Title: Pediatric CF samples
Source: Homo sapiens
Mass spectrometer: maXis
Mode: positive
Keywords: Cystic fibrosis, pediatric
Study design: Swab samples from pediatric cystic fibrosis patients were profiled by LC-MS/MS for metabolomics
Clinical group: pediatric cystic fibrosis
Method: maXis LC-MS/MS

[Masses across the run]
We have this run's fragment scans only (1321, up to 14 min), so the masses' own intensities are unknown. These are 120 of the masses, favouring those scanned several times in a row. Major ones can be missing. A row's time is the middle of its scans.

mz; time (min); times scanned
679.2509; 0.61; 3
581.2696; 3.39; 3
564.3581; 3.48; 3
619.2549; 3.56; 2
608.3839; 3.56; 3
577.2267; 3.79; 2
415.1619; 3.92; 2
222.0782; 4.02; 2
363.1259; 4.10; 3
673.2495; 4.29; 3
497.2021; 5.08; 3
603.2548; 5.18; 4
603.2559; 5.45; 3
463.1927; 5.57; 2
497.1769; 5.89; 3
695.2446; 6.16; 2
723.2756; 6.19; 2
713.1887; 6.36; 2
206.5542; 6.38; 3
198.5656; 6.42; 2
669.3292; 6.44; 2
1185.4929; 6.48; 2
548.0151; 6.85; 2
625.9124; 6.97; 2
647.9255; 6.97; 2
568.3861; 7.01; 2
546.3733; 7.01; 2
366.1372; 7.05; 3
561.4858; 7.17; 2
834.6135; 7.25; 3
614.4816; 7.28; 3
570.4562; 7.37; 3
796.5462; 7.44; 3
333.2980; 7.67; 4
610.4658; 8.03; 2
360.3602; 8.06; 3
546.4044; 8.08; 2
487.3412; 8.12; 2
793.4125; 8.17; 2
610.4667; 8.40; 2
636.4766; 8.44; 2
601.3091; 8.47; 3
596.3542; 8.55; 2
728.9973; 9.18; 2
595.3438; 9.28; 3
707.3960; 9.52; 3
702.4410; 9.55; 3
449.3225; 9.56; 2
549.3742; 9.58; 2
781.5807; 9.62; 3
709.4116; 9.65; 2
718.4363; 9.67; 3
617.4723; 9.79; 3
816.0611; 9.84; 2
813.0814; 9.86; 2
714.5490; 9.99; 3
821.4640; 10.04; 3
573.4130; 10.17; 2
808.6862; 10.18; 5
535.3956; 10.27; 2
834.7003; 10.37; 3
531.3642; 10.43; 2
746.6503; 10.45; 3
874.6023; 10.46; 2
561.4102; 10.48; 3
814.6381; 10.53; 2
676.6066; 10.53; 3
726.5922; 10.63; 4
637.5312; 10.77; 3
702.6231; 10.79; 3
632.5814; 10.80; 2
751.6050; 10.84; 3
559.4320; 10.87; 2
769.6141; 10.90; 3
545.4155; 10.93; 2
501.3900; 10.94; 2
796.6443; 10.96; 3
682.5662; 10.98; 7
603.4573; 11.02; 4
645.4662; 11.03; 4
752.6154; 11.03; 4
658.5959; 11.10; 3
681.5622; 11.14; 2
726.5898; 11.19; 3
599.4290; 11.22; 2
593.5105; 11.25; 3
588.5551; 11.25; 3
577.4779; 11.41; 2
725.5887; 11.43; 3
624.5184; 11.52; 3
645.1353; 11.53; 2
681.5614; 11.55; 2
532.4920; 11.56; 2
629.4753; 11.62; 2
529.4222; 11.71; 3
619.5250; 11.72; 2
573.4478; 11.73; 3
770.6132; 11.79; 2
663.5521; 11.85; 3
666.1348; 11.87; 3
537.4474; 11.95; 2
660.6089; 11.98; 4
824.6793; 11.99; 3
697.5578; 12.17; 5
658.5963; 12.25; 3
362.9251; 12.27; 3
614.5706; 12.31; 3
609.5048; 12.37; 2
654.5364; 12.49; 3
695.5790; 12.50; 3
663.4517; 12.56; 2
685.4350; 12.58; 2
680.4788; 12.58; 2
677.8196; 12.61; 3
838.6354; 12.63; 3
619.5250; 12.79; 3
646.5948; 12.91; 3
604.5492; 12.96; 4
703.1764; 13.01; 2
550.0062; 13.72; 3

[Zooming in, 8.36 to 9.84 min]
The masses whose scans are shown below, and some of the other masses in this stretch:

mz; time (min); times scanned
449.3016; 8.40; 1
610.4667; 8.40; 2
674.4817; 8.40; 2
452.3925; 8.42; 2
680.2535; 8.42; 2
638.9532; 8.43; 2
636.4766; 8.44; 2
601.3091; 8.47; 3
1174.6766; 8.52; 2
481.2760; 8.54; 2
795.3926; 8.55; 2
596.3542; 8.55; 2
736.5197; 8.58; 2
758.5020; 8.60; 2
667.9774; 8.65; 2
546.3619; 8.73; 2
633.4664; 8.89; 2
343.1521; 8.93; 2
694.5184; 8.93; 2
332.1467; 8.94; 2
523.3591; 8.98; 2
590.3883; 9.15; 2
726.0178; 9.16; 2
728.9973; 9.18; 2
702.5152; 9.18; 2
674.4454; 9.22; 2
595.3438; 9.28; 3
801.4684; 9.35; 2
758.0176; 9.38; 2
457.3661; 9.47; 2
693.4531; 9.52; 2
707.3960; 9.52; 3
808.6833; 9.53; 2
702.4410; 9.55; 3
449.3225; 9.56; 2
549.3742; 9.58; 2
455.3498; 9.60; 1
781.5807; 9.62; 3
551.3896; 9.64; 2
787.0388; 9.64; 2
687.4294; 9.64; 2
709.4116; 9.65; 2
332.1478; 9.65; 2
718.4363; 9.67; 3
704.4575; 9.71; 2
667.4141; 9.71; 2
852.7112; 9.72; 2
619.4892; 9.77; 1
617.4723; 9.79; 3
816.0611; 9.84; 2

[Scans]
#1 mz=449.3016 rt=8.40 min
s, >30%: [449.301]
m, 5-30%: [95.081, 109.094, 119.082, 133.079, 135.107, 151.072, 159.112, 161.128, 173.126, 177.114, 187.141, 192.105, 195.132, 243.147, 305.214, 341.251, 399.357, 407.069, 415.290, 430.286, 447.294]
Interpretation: Small ions: 161.128 C7H17N2O2+.

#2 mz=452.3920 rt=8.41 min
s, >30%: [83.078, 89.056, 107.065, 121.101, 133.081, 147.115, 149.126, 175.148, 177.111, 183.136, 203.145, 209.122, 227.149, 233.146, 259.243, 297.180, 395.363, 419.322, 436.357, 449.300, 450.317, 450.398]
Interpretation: Small ions: 121.101 C9H13+.

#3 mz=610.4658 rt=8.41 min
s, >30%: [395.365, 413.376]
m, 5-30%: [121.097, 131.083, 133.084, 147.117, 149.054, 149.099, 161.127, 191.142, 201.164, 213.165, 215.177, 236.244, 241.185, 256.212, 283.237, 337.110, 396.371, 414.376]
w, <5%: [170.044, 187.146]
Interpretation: C35H64NO7+; most likely C35H60O7 as [M+NH4]+. No structure assigned.

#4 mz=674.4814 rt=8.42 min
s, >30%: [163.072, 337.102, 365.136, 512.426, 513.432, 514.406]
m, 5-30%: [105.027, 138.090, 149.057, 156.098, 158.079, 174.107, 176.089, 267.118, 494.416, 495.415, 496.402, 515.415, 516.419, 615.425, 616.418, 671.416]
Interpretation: Tentative composition C36H68NO10+. A better scan would help confirm this.

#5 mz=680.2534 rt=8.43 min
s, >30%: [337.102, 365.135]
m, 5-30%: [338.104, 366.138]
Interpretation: Tentative formulas, best first: C30H43NNaO15+ 0.12.

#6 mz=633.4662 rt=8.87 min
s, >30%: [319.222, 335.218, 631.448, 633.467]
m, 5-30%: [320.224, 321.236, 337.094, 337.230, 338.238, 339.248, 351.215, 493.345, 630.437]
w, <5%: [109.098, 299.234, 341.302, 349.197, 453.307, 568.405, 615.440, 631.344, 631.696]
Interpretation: Tentative composition C36H66NaO7+. A better scan would help confirm this.

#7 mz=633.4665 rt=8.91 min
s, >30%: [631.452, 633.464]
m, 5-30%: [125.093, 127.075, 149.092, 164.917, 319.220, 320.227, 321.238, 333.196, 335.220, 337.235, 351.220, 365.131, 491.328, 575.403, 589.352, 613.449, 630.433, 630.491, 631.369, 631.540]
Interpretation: Small ions: 149.092 C5H13N2O3+, 127.075 C7H11O2+. Tentative formulas, best first: C33H65N2O9+ 0.09.

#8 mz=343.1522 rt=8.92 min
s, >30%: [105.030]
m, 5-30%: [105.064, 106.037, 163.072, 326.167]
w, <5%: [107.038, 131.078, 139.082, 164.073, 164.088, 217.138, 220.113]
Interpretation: The ion is C20H23O5+. A better scan would help confirm this. Much of the strong signal is not assigned to this ion.

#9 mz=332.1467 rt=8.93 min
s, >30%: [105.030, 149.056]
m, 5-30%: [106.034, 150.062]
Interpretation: Tentative composition C18H22NO5+. A better scan would help confirm this. Much of the strong signal is not assigned to this ion.

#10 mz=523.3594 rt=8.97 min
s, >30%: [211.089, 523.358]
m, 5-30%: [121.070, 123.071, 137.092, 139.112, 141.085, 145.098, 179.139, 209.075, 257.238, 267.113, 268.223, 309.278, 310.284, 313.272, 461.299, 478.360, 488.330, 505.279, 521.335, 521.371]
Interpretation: Tentative composition C28H52NaO7+. A better scan would help confirm this.

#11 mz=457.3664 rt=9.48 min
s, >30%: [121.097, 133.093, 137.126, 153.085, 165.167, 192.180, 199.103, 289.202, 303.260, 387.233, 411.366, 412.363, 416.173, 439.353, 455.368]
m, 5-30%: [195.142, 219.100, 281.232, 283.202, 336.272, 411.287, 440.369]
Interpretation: The ion is C30H49O3+. Much of the strong signal is not assigned to this ion.

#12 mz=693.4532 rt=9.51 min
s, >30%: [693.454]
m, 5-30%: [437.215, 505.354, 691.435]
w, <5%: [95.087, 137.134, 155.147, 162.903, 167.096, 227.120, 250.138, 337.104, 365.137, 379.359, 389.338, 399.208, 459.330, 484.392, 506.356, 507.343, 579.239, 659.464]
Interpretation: Tentative composition C37H66NaO10+. This ion alone may not settle the call.

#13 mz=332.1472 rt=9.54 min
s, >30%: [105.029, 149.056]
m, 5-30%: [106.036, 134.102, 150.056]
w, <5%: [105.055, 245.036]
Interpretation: Not annotated.

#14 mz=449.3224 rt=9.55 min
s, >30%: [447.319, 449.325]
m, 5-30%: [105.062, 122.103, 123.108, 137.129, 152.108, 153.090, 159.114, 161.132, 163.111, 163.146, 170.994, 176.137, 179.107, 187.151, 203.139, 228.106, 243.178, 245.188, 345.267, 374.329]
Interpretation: Small ions: 163.111 C11H15O+, 161.132 C12H17+.

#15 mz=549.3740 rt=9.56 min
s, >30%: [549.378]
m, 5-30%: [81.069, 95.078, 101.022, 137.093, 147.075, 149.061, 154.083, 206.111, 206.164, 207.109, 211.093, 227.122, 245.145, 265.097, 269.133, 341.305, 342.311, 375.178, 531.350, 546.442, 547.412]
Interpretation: Small ions: 101.022 C4H5O3+, 81.069 C6H9+.

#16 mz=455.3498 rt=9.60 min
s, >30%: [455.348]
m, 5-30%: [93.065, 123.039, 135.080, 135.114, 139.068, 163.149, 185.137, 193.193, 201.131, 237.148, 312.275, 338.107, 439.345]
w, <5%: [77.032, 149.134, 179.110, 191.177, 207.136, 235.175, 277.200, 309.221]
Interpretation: Tentative composition C30H47O3+.

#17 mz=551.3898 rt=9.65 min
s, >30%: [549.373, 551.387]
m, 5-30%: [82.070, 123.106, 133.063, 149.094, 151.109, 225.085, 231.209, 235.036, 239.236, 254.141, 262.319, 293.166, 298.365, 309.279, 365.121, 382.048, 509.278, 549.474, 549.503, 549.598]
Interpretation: Tentative composition C30H56NaO7+. A better scan would help confirm this.

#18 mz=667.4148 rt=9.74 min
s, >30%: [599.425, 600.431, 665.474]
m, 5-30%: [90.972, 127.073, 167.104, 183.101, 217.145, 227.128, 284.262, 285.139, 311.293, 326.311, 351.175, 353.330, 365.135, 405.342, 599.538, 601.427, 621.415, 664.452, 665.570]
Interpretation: Tentative composition C38H60NaO8+. A better scan would help confirm this.
Peak assignments:
  127.073 C5H12NaO2+
  167.104 C8H16NaO2+
  183.101 C10H15O3+
  311.293 C20H39O2+
  365.135 C20H22NaO5+

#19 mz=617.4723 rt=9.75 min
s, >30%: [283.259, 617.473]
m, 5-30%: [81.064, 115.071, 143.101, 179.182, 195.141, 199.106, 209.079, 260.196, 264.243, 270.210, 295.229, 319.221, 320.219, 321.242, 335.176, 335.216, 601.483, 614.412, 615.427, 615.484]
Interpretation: Tentative composition C36H66NaO6+. A better scan would help confirm this.

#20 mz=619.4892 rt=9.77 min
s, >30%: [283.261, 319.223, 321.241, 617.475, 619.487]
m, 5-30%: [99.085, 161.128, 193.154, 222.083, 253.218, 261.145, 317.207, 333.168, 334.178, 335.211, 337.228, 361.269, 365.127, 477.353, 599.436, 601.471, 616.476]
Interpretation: Tentative composition C36H68NaO6+.

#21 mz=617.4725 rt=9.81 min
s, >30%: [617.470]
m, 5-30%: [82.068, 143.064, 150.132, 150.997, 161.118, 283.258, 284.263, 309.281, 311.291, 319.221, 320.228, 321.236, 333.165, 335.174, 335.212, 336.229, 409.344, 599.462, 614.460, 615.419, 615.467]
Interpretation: Tentative composition C36H66NaO6+. A better scan would help confirm this.

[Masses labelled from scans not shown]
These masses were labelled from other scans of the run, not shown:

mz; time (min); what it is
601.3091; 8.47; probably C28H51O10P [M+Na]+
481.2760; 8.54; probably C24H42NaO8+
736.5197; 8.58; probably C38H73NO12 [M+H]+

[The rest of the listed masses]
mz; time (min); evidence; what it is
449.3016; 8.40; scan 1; not assigned
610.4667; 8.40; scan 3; probably C35H60O7 [M+NH4]+
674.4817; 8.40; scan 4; tentatively C36H68NO10+
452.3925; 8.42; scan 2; not assigned
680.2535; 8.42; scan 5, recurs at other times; not assigned (perhaps background, or a peak's tail)
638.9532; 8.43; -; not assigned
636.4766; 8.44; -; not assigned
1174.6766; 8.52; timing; probably [2M+NH4]+ of the molecule that gives 601.3091 (C28H51O10P)
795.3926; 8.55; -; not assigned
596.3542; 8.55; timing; probably [M+NH4]+ of the molecule that gives 601.3091 (C28H51O10P)
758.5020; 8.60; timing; probably [M+Na]+ of the molecule that gives 736.5197 (C38H73NO12)
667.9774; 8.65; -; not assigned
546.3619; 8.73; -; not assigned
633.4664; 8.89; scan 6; tentatively C36H66NaO7+
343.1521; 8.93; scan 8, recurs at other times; probably C20H23O5+ (the spectrum may be mixed) (perhaps background, or a peak's tail)
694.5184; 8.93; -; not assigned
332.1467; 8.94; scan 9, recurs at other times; tentatively C18H22NO5+ (the spectrum may be mixed) (perhaps background, or a peak's tail)
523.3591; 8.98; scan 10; tentatively C28H52NaO7+
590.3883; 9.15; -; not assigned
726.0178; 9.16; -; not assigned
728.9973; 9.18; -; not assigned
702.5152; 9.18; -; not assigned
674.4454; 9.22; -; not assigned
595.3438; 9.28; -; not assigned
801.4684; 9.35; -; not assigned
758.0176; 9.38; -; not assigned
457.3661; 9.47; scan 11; probably C30H49O3+ (the spectrum may be mixed)
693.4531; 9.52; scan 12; tentatively C37H66NaO10+
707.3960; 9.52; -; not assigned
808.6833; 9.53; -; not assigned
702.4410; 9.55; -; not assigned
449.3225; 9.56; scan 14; not assigned
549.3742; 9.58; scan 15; not assigned
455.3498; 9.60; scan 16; tentatively C30H47O3+
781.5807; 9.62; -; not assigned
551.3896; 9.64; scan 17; tentatively C30H56NaO7+
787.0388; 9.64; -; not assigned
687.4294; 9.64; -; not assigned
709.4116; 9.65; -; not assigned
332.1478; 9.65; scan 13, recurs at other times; not assigned (perhaps background, or a peak's tail)
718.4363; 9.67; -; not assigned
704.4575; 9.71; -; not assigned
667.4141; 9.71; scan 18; tentatively C38H60NaO8+
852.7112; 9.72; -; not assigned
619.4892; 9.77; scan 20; tentatively C36H68NaO6+
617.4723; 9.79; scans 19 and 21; tentatively C36H66NaO6+
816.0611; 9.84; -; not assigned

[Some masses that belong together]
- At 8.47 min, 3 masses probably come from one molecule, C28H51O10P: 601.3091 [M+Na]+, 596.3542 [M+NH4]+ and 1174.6766 [2M+NH4]+.
- At 8.58 min, 2 masses probably come from one molecule, C38H73NO12: 736.5197 [M+H]+ and 758.5020 [M+Na]+.